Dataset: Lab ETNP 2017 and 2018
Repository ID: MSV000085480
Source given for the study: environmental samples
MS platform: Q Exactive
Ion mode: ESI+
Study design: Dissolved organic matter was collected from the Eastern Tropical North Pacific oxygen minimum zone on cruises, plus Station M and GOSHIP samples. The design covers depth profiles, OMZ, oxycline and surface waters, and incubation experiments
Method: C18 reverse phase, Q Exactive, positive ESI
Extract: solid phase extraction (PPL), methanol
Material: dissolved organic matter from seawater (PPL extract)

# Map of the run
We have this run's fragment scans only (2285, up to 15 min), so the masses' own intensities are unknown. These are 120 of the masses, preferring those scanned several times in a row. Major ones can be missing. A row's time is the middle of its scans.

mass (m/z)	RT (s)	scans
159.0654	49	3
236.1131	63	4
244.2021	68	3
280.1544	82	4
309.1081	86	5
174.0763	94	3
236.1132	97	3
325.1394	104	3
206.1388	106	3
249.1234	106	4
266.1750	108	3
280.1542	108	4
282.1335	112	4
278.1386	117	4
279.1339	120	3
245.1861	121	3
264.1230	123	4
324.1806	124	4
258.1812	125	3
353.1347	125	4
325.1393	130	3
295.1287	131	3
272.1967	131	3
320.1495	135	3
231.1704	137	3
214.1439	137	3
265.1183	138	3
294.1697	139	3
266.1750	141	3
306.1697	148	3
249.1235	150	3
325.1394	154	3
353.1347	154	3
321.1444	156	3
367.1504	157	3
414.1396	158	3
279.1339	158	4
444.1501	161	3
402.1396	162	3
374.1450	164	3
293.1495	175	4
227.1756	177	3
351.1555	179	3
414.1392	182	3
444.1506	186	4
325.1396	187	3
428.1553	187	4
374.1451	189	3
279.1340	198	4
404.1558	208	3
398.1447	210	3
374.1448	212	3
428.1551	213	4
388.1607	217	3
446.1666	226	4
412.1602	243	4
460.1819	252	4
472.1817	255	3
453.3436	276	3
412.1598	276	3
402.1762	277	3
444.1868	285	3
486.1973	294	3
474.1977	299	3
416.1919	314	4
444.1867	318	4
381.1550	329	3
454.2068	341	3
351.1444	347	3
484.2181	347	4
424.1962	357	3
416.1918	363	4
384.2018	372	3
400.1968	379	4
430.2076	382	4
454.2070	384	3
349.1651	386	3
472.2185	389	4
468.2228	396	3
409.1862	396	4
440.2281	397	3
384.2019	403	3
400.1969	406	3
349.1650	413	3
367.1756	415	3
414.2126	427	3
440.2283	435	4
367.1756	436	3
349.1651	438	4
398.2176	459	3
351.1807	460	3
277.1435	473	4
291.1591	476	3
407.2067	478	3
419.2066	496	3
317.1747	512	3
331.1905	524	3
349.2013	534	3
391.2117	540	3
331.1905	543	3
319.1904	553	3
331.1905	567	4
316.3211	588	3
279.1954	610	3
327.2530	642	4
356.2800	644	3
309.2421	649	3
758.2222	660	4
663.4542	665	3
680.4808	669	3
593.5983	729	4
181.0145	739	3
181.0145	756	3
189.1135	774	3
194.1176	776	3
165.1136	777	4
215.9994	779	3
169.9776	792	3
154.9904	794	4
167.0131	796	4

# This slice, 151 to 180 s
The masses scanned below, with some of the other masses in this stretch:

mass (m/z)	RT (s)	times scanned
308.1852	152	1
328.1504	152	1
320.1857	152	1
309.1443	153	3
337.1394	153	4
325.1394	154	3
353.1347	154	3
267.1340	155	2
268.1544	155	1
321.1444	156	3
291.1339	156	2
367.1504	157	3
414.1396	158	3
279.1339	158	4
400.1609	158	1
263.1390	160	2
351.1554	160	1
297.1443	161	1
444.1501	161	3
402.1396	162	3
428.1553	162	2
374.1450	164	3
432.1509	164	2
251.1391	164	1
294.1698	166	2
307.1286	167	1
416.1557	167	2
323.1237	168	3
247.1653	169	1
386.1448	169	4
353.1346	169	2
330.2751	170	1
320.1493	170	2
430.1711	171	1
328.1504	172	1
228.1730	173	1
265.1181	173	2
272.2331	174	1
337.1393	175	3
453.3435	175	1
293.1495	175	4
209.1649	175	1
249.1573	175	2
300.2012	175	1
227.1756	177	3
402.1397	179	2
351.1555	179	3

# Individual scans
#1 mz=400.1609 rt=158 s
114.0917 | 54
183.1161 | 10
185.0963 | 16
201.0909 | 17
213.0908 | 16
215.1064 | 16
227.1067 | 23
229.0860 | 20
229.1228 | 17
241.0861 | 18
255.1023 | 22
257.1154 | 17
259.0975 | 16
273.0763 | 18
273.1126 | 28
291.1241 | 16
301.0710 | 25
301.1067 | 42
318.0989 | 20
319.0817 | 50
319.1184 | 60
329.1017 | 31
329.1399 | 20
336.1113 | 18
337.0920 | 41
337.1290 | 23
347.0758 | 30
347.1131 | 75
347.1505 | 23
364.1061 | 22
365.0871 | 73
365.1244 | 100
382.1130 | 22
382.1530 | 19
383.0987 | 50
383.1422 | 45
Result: The ion is C18H26NO9+.
Fragment ions:
  183.1161 C14H15+
  185.0963 C13H13O+
  201.0909 C13H13O2+
  213.0908 C14H13O2+
  215.1064 C14H15O2+
  227.1067 C15H15O2+
  229.1228 C15H17O2+
  241.0861 C15H13O3+
  255.1023 C16H15O3+
  259.0975 C15H15O4+
  273.0763 C15H13O5+
  273.1126 C16H17O4+
  301.0710 C16H13O6+
  301.1067 C17H17O5+
  319.0817 C16H15O7+
  319.1184 C17H19O6+
  329.1017 C18H17O6+
  337.0920 C16H17O8+
  337.1290 C17H21O7+ loss of CH5NO2
  347.1131 C18H19O7+ loss of 2 H2O + NH3
  365.1244 C18H21O8+ loss of H2O + NH3

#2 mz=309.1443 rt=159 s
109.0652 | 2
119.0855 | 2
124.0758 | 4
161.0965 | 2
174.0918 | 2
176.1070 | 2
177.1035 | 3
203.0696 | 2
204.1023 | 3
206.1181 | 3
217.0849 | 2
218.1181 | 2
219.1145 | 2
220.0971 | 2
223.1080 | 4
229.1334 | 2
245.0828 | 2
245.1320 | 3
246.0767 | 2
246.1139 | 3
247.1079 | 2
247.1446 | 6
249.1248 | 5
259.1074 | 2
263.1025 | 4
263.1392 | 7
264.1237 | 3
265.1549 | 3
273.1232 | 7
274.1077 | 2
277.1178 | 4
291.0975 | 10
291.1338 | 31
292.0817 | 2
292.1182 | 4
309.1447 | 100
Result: The ion is C15H21N2O5+.
Fragment ions:
  109.0652 C7H9O+
  119.0855 C9H11+
  124.0758 C7H10NO+
  161.0965 C11H13O+
  174.0918 C11H12NO+
  176.1070 C11H14NO+
  203.0696 C12H11O3+
  204.1023 C12H14NO2+
  206.1181 C12H16NO2+
  218.1181 C13H16NO2+ loss of C2H5NO3
  220.0971 C12H14NO3+ loss of C3H7NO2
  223.1080 C11H15N2O3+ loss of C4H6O2
  229.1334 C14H17N2O+ loss of CH4O4
  246.0767 C13H12NO4+
  247.1079 C13H15N2O3+ loss of C2H6O2
  247.1446 C14H19N2O2+ loss of CH2O3
  259.1074 C14H15N2O3+
  263.1025 C13H15N2O4+ loss of C2H6O
  263.1392 C14H19N2O3+ loss of CH2O2
  264.1237 C14H18NO4+ loss of CH3NO
  265.1549 C14H21N2O3+ loss of CO2
  273.1232 C15H17N2O3+ loss of 2 H2O
  274.1077 C15H16NO4+ loss of H2O + NH3
  277.1178 C14H17N2O4+ loss of CH4O
  291.1338 C15H19N2O4+ loss of H2O
  292.1182 C15H18NO5+ loss of NH3
  309.1447 precursor

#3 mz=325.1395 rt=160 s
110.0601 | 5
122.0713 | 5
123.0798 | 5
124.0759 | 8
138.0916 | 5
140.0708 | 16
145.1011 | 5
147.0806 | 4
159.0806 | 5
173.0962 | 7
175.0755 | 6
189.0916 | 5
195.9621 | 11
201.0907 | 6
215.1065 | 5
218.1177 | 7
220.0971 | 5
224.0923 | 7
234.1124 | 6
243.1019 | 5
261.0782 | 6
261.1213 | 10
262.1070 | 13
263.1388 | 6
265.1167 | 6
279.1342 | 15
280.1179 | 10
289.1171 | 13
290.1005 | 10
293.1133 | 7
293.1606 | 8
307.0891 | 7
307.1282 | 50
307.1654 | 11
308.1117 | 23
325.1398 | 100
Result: The ion is C15H21N2O6+.
Fragment ions:
  110.0601 C6H8NO+
  123.0798 C8H11O+
  124.0759 C7H10NO+
  138.0916 C8H12NO+
  140.0708 C7H10NO2+
  145.1011 C11H13+
  147.0806 C10H11O+
  159.0806 C11H11O+
  173.0962 C12H13O+
  175.0755 C11H11O2+
  189.0916 C12H13O2+
  201.0907 C13H13O2+
  215.1065 C14H15O2+
  218.1177 C13H16NO2+
  220.0971 C12H14NO3+
  224.0923 C11H14NO4+
  234.1124 C13H16NO3+ loss of C2H5NO3
  262.1070 C14H16NO4+ loss of CH5NO2
  263.1388 C14H19N2O3+ loss of CH2O3
  279.1342 C14H19N2O4+ loss of CH2O2
  280.1179 C14H18NO5+ loss of CH3NO
  293.1133 C14H17N2O5+ loss of CH4O
  307.1282 C15H19N2O5+ loss of H2O
  325.1398 precursor

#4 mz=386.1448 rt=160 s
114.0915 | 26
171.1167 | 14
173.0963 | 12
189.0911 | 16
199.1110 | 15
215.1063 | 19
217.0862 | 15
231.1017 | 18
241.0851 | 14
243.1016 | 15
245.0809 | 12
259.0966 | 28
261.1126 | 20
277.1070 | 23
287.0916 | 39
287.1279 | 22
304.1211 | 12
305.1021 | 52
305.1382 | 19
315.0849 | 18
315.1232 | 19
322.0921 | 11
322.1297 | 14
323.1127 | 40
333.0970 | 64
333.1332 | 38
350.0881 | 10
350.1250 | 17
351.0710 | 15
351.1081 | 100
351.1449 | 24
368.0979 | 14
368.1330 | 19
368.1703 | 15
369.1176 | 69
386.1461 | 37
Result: The ion is C17H24NO9+.
Fragment ions:
  171.1167 C13H15+
  173.0963 C12H13O+
  189.0911 C12H13O2+
  199.1110 C14H15O+
  215.1063 C14H15O2+
  217.0862 C13H13O3+
  231.1017 C14H15O3+
  241.0851 C15H13O3+
  243.1016 C15H15O3+
  245.0809 C14H13O4+
  259.0966 C15H15O4+
  261.1126 C15H17O4+
  277.1070 C15H17O5+
  287.0916 C16H15O5+
  305.1021 C16H17O6+
  322.0921 C15H16NO7+
  322.1297 C16H20NO6+ loss of CH2O2 + H2O
  323.1127 C16H19O7+ loss of CH5NO2
  333.0970 C17H17O7+ loss of 2 H2O + NH3
  351.1081 C17H19O8+ loss of H2O + NH3
  368.1330 C17H22NO8+ loss of H2O
  369.1176 C17H21O9+ loss of NH3
  386.1461 precursor

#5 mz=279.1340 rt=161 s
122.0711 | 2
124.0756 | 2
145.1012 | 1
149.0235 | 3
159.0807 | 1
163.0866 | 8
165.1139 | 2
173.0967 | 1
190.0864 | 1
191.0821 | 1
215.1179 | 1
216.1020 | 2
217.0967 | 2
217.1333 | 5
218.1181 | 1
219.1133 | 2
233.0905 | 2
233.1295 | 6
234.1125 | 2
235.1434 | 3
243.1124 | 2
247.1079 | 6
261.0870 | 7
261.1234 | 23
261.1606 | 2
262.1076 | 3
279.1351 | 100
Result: The ion is C14H19N2O4+.
Fragment ions:
  124.0756 C7H10NO+
  145.1012 C11H13+
  149.0235 C8H5O3+
  159.0807 C11H11O+
  163.0866 C9H11N2O+
  173.0967 C12H13O+
  190.0864 C11H12NO2+ loss of C3H7NO2
  191.0821 C10H11N2O2+ loss of C4H8O2
  215.1179 C13H15N2O+ loss of CH2O2 + H2O
  216.1020 C13H14NO2+ loss of CH5NO2
  217.0967 C12H13N2O2+ loss of C2H6O2
  217.1333 C13H17N2O+ loss of CH2O3
  218.1181 C13H16NO2+ loss of CH3NO2
  219.1133 C12H15N2O2+ loss of C2H4O2
  233.1295 C13H17N2O2+ loss of CH2O2
  234.1125 C13H16NO3+ loss of CH3NO
  235.1434 C13H19N2O2+ loss of CO2
  243.1124 C14H15N2O2+ loss of 2 H2O
  247.1079 C13H15N2O3+ loss of CH4O
  261.1234 C14H17N2O3+ loss of H2O
  262.1076 C14H16NO4+ loss of NH3
  279.1351 precursor

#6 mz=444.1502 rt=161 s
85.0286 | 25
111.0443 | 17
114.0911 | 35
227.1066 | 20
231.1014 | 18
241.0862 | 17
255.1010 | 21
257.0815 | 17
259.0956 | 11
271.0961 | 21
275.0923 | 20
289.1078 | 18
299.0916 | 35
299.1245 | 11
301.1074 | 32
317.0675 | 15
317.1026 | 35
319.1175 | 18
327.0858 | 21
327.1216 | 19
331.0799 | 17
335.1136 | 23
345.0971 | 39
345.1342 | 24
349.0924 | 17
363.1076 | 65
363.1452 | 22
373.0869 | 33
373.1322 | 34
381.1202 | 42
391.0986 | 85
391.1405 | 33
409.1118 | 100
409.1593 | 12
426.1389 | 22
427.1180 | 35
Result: The ion is C19H26NO11+.
Fragment ions:
  85.0286 C4H5O2+
  111.0443 C6H7O2+
  227.1066 C15H15O2+
  231.1014 C14H15O3+
  241.0862 C15H13O3+
  255.1010 C16H15O3+
  259.0956 C15H15O4+
  271.0961 C16H15O4+
  275.0923 C15H15O5+
  289.1078 C16H17O5+
  299.0916 C17H15O5+
  301.1074 C17H17O5+
  317.1026 C17H17O6+
  319.1175 C17H19O6+
  327.0858 C18H15O6+
  335.1136 C17H19O7+
  345.0971 C18H17O7+
  349.0924 C17H17O8+
  363.1076 C18H19O8+
  409.1118 C19H21O10+ loss of H2O + NH3
  426.1389 C19H24NO10+ loss of H2O

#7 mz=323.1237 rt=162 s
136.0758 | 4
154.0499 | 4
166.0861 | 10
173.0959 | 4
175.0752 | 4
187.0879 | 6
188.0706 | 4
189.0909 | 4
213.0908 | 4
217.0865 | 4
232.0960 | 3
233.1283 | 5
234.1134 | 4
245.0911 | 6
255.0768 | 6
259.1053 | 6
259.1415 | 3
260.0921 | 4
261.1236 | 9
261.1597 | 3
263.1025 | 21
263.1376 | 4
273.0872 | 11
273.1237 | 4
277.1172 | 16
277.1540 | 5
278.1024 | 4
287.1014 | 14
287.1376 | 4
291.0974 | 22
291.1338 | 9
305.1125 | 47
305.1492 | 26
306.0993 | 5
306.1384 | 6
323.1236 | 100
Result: The ion is C15H19N2O6+.
Fragment ions:
  136.0758 C8H10NO+
  154.0499 C7H8NO3+
  166.0861 C9H12NO2+
  173.0959 C12H13O+
  175.0752 C11H11O2+
  188.0706 C11H10NO2+
  189.0909 C12H13O2+
  213.0908 C14H13O2+
  217.0865 C13H13O3+
  232.0960 C13H14NO3+ loss of C2H5NO3
  233.1283 C13H17N2O2+ loss of C2H2O4
  234.1134 C13H16NO3+ loss of C2H3NO3
  255.0768 C14H11N2O3+
  259.1053 C11H17NO6+•
  260.0921 C14H14NO4+ loss of CH5NO2
  261.1236 C14H17N2O3+ loss of CH2O3
  263.1025 C13H15N2O4+ loss of C2H4O2
  273.0872 C14H13N2O4+
  278.1024 C14H16NO5+ loss of CH3NO
  291.0974 C14H15N2O5+ loss of CH4O
  305.1125 C15H17N2O5+ loss of H2O
  323.1236 precursor

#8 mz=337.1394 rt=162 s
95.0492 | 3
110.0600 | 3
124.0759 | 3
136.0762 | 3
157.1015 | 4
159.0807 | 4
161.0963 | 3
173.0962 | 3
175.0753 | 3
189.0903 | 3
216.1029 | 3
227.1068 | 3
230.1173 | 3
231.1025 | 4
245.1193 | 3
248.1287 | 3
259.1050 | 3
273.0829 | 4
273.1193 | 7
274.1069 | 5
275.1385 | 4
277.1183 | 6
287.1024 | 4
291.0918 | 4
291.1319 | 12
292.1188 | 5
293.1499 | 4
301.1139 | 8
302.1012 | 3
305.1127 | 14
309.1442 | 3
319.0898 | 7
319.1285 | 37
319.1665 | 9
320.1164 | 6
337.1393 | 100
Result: The ion is C16H21N2O6+.
Fragment ions:
  95.0492 C6H7O+
  110.0600 C6H8NO+
  124.0759 C7H10NO+
  136.0762 C8H10NO+
  157.1015 C12H13+
  159.0807 C11H11O+
  161.0963 C11H13O+
  173.0962 C12H13O+
  175.0753 C11H11O2+
  189.0903 C12H13O2+
  216.1029 C13H14NO2+
  227.1068 C15H15O2+
  230.1173 C14H16NO2+
  231.1025 C14H15O3+
  248.1287 C14H18NO3+ loss of C2H3NO3
  274.1069 C15H16NO4+ loss of CH5NO2
  275.1385 C15H19N2O3+ loss of CH2O3
  277.1183 C14H17N2O4+ loss of C2H4O2
  287.1024 C15H15N2O4+
  292.1188 C15H18NO5+ loss of CH3NO
  293.1499 C15H21N2O4+ loss of CO2
  302.1012 C16H16NO5+ loss of H2O + NH3
  305.1127 C15H17N2O5+ loss of CH4O
  309.1442 C15H21N2O5+ loss of CO
  319.1285 C16H19N2O5+ loss of H2O
  337.1393 precursor

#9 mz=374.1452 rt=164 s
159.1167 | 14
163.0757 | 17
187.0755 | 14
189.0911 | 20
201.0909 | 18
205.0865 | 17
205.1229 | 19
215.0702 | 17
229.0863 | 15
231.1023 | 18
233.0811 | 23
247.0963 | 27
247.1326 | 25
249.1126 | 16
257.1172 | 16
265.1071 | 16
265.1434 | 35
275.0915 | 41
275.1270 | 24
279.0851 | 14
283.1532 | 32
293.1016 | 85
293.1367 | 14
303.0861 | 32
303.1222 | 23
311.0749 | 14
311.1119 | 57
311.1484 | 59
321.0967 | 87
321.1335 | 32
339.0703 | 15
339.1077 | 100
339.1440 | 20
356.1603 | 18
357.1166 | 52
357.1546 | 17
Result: Likely formula C16H20O9 ([M+NH4]+, ion C16H24NO9+).
Fragment ions:
  159.1167 C12H15+
  163.0757 C10H11O2+
  187.0755 C12H11O2+
  189.0911 C12H13O2+
  201.0909 C13H13O2+
  205.0865 C12H13O3+
  205.1229 C13H17O2+
  215.0702 C13H11O3+
  229.0863 C14H13O3+
  231.1023 C14H15O3+
  233.0811 C13H13O4+
  247.0963 C14H15O4+
  247.1326 C15H19O3+
  249.1126 C14H17O4+
  265.1071 C14H17O5+
  265.1434 C15H21O4+
  275.0915 C15H15O5+
  283.1532 C15H23O5+ loss of CHNO4
  293.1016 C15H17O6+
  303.0861 C16H15O6+
  311.1119 C15H19O7+ loss of CH5NO2
  321.0967 C16H17O7+ loss of 2 H2O + NH3
  339.1077 C16H19O8+ loss of H2O + NH3

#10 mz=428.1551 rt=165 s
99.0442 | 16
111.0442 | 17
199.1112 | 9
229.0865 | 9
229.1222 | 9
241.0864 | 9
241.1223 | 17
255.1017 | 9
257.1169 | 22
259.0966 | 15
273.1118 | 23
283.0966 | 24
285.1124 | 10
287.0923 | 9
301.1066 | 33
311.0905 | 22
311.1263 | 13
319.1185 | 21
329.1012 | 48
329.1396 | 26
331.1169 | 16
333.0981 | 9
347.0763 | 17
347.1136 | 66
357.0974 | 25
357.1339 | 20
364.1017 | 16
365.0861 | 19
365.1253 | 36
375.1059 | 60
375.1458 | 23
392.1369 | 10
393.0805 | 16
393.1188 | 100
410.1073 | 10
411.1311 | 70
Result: Likely formula C19H22O10 ([M+NH4]+, ion C19H26NO10+).
Fragment ions:
  99.0442 C5H7O2+
  111.0442 C6H7O2+
  199.1112 C14H15O+
  229.0865 C14H13O3+
  229.1222 C15H17O2+
  241.1223 C16H17O2+
  255.1017 C16H15O3+
  257.1169 C16H17O3+
  259.0966 C15H15O4+
  273.1118 C16H17O4+
  283.0966 C17H15O4+
  285.1124 C17H17O4+
  287.0923 C16H15O5+
  301.1066 C17H17O5+
  311.0905 C18H15O5+
  319.1185 C17H19O6+
  329.1012 C18H17O6+
  331.1169 C18H19O6+
  333.0981 C17H17O7+
  347.0763 C17H15O8+
  347.1136 C18H19O7+
  357.0974 C19H17O7+
  364.1017 C17H18NO8+
  365.0861 C17H17O9+
  393.1188 C19H21O9+ loss of H2O + NH3

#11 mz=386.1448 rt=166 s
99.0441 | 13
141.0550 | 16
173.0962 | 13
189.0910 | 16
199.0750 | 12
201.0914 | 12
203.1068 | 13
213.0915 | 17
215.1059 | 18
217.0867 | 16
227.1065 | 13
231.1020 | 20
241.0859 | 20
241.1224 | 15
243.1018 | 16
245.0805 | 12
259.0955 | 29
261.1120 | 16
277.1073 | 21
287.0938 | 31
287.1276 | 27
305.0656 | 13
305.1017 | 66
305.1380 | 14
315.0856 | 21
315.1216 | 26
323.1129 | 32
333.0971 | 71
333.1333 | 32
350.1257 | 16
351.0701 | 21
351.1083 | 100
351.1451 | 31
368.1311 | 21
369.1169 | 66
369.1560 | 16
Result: The ion is C17H24NO9+.
Fragment ions:
  99.0441 C5H7O2+
  141.0550 C7H9O3+
  173.0962 C12H13O+
  189.0910 C12H13O2+
  199.0750 C13H11O2+
  201.0914 C13H13O2+
  203.1068 C13H15O2+
  213.0915 C14H13O2+
  215.1059 C14H15O2+
  217.0867 C13H13O3+
  227.1065 C15H15O2+
  231.1020 C14H15O3+
  241.0859 C15H13O3+
  241.1224 C16H17O2+
  243.1018 C15H15O3+
  245.0805 C14H13O4+
  259.0955 C15H15O4+
  261.1120 C15H17O4+
  277.1073 C15H17O5+
  305.0656 C15H13O7+
  305.1017 C16H17O6+
  315.0856 C17H15O6+
  323.1129 C16H19O7+ loss of CH5NO2
  333.0971 C17H17O7+ loss of 2 H2O + NH3
  351.1083 C17H19O8+ loss of H2O + NH3
  369.1169 C17H21O9+ loss of NH3

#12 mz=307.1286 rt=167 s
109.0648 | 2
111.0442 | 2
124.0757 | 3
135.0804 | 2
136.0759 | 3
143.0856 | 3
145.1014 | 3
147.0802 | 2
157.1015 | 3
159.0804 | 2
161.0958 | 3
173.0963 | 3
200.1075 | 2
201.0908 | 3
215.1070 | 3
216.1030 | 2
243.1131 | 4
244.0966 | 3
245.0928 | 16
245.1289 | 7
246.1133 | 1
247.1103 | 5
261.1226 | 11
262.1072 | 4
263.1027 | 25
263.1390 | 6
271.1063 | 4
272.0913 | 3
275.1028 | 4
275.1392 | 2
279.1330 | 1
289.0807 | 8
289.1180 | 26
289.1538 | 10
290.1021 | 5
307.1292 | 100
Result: Tentative composition C15H19N2O5+.
Fragment ions:
  109.0648 C7H9O+
  111.0442 C6H7O2+
  124.0757 C7H10NO+
  135.0804 C9H11O+
  136.0759 C8H10NO+
  143.0856 C11H11+
  145.1014 C11H13+
  147.0802 C10H11O+
  157.1015 C12H13+
  159.0804 C11H11O+
  161.0958 C11H13O+
  173.0963 C12H13O+
  200.1075 C13H14NO+
  201.0908 C13H13O2+
  215.1070 C14H15O2+ loss of CH4N2O3
  243.1131 C14H15N2O2+ loss of CH2O2 + H2O
  244.0966 C14H14NO3+ loss of CH5NO2
  245.0928 C13H13N2O3+ loss of C2H6O2
  245.1289 C14H17N2O2+ loss of CH2O3
  246.1133 C14H16NO3+ loss of CH3NO2
  261.1226 C14H17N2O3+ loss of CH2O2
  262.1072 C14H16NO4+ loss of CH3NO
  263.1027 C13H15N2O4+ loss of C2H4O
  263.1390 C14H19N2O3+ loss of CO2
  272.0913 C15H14NO4+ loss of H2O + NH3
  275.1028 C14H15N2O4+ loss of CH4O
  279.1330 C14H19N2O4+ loss of CO
  289.1180 C15H17N2O4+ loss of H2O
  290.1021 C15H16NO5+ loss of NH3
  307.1292 precursor

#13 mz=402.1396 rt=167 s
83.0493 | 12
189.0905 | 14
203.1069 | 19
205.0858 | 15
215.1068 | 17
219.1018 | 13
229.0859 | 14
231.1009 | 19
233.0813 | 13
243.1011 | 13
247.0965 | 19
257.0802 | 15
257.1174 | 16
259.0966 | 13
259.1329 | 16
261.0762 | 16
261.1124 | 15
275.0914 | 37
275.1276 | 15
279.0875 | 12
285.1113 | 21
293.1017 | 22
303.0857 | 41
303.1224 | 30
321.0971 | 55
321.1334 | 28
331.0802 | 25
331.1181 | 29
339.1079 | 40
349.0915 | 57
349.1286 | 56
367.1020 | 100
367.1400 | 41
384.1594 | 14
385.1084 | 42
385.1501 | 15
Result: Likely formula C17H20O10 ([M+NH4]+, ion C17H24NO10+).
Fragment ions:
  83.0493 C5H7O+
  189.0905 C12H13O2+
  203.1069 C13H15O2+
  205.0858 C12H13O3+
  215.1068 C14H15O2+
  219.1018 C13H15O3+
  229.0859 C14H13O3+
  231.1009 C14H15O3+
  233.0813 C13H13O4+
  243.1011 C15H15O3+
  247.0965 C14H15O4+
  257.0802 C15H13O4+
  257.1174 C16H17O3+
  259.0966 C15H15O4+
  259.1329 C16H19O3+
  261.0762 C14H13O5+
  261.1124 C15H17O4+
  275.0914 C15H15O5+
  275.1276 C16H19O4+
  279.0875 C14H15O6+
  293.1017 C15H17O6+
  303.0857 C16H15O6+
  321.0971 C16H17O7+
  331.0802 C17H15O7+
  339.1079 C16H19O8+ loss of CH5NO2
  349.0915 C17H17O8+ loss of 2 H2O + NH3
  367.1020 C17H19O9+ loss of H2O + NH3

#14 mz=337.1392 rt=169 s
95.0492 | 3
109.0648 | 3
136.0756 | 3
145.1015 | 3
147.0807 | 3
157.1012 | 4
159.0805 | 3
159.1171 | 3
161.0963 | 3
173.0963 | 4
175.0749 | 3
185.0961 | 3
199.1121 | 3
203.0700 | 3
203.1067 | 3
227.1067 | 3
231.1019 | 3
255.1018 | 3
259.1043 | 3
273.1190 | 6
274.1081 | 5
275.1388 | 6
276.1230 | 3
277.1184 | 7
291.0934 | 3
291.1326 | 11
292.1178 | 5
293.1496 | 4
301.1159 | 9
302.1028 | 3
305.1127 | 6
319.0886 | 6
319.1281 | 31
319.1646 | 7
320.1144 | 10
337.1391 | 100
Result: Likely formula C16H20N2O6 ([M+H]+, ion C16H21N2O6+).
Fragment ions:
  95.0492 C6H7O+
  109.0648 C7H9O+
  136.0756 C8H10NO+
  145.1015 C11H13+
  147.0807 C10H11O+
  157.1012 C12H13+
  159.0805 C11H11O+
  159.1171 C12H15+
  161.0963 C11H13O+
  173.0963 C12H13O+
  175.0749 C11H11O2+
  185.0961 C13H13O+
  199.1121 C14H15O+
  203.0700 C12H11O3+
  203.1067 C13H15O2+
  227.1067 C15H15O2+
  231.1019 C14H15O3+
  274.1081 C15H16NO4+ loss of CH5NO2
  275.1388 C15H19N2O3+ loss of CH2O3
  276.1230 C15H18NO4+ loss of CH3NO2
  277.1184 C14H17N2O4+ loss of C2H4O2
  292.1178 C15H18NO5+ loss of CH3NO
  293.1496 C15H21N2O4+ loss of CO2
  302.1028 C16H16NO5+ loss of H2O + NH3
  305.1127 C15H17N2O5+ loss of CH4O
  319.1281 C16H19N2O5+ loss of H2O
  337.1391 precursor

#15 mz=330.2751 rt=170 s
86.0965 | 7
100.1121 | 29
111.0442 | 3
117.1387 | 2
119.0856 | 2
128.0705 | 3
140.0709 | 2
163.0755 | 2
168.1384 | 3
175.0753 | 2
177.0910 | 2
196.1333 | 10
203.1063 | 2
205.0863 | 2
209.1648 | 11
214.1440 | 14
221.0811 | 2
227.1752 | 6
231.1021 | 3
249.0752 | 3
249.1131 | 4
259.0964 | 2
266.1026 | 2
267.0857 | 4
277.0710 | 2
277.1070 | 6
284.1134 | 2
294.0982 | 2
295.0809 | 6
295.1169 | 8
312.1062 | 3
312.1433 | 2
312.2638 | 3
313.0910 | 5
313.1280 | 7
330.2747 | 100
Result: Mass differences fit H2O to 312.2638. Candidate ion formulas, none certain: C17H36N3O3+, score 0.53. If right, neutral C17H35N3O3, [M+H]+. If C17H36N3O3+: peaks explained: 312.2638 C17H34N3O2+, 227.1752 C12H23N2O2+, 214.1440 C11H20NO3+, 177.0910 C11H13O2+, 175.0753 C11H11O2+, 168.1384 C10H18NO+, 163.0755 C10H11O2+, 140.0709 C7H10NO2+, 128.0705 C6H10NO2+, 119.0856 C9H11+, 117.1387 C6H17N2+, 111.0442 C6H7O2+, 100.1121 C6H14N+, 86.0965 C5H12N+. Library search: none.

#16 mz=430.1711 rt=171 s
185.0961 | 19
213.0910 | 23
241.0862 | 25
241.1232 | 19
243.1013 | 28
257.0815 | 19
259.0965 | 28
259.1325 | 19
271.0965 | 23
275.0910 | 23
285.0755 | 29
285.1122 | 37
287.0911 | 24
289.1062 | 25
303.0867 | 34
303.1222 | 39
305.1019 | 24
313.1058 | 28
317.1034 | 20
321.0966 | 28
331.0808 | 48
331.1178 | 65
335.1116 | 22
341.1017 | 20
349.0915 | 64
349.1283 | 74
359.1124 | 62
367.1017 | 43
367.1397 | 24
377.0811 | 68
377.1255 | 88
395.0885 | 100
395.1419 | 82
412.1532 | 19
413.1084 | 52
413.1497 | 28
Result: Tentative composition C19H28NO10+.
Fragment ions:
  185.0961 C13H13O+
  213.0910 C14H13O2+
  241.1232 C16H17O2+
  259.1325 C16H19O3+
  271.0965 C16H15O4+
  285.0755 C16H13O5+
  285.1122 C17H17O4+
  287.0911 C16H15O5+
  289.1062 C16H17O5+
  303.0867 C16H15O6+
  303.1222 C17H19O5+
  305.1019 C16H17O6+
  317.1034 C17H17O6+
  321.0966 C16H17O7+
  331.0808 C17H15O7+
  331.1178 C18H19O6+
  335.1116 C17H19O7+
  341.1017 C19H17O6+
  349.0915 C17H17O8+
  349.1283 C18H21O7+
  359.1124 C19H19O7+
  367.1017 C17H19O9+
  367.1397 C18H23O8+ loss of CH5NO2

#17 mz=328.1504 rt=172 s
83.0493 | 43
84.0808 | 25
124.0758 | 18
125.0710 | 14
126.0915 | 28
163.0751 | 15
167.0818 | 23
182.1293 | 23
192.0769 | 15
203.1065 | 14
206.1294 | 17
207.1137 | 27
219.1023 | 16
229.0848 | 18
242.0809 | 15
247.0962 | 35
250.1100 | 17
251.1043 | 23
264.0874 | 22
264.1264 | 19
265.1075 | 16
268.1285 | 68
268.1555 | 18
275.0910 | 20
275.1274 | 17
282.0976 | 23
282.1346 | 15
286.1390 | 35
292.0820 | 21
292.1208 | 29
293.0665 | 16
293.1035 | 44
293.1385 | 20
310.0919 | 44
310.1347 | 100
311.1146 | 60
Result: Mass differences fit C2H2O to 286.1390, C2H4O2 to 268.1285, C8H13NO5 to 125.0710. By mass alone: 167.0818 C8H11N2O2+, 126.0915 C7H12NO+, 125.0710 C6H9N2O+, 124.0758 C7H10NO+, 84.0808 C5H10N+, 83.0493 C5H7O+. Commonly read as 84.0808 (lysine or pipecolate immonium), though other structures fit. Formula: undetermined. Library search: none.

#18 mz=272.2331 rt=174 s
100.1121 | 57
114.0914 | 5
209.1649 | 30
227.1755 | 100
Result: Mass differences fit C2H7N to 227.1755. Candidate ion formulas, none certain: C14H30N3O2+, score 0.83. If right, neutral C14H29N3O2, [M+H]+. If C14H30N3O2+: fragments: 227.1755 C12H23N2O2+, 209.1649 C12H21N2O+, 114.0914 C6H12NO+, 100.1121 C6H14N+. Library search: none.

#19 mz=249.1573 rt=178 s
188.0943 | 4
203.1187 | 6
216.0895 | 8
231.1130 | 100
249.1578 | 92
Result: The ion is C12H22N2NaO2+. This ion alone may not settle the call.

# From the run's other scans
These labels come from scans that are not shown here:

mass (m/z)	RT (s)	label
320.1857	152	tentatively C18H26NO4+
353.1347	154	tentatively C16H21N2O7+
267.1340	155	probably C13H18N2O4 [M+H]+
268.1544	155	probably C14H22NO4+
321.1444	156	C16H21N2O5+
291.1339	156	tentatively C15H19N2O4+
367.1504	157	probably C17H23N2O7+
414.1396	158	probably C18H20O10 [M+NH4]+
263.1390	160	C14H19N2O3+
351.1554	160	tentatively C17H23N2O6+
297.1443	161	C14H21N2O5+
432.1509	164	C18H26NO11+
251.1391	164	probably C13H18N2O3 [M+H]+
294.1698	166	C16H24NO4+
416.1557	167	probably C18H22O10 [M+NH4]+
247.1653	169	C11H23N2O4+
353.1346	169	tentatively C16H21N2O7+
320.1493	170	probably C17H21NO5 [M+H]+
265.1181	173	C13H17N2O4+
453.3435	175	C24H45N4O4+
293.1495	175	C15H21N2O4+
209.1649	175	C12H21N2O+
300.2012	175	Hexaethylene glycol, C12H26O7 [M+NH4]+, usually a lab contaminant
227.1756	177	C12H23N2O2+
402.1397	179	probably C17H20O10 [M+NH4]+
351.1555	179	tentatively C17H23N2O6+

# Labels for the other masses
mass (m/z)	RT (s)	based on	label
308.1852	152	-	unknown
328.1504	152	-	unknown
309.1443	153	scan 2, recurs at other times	C15H21N2O5+ (perhaps background, or a peak's tail)
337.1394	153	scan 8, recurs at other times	C16H21N2O6+ (perhaps background, or a peak's tail)
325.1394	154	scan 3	C15H21N2O6+
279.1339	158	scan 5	C14H19N2O4+
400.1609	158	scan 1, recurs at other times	C18H26NO9+ (perhaps background, or a peak's tail)
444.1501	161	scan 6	C19H26NO11+
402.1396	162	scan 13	probably C17H20O10 [M+NH4]+
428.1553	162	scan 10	probably C19H22O10 [M+NH4]+
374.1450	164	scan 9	probably C16H20O9 [M+NH4]+
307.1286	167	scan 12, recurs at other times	tentatively C15H19N2O5+ (perhaps background, or a peak's tail)
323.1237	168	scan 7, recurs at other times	C15H19N2O6+ (perhaps background, or a peak's tail)
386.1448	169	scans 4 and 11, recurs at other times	C17H24NO9+ (perhaps background, or a peak's tail)
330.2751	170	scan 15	unknown
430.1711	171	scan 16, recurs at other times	tentatively C19H28NO10+ (perhaps background, or a peak's tail)
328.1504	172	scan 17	unknown
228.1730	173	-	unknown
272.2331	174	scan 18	unknown
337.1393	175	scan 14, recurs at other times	probably C16H20N2O6 [M+H]+ (perhaps background, or a peak's tail)
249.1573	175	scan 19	probably C12H22N2NaO2+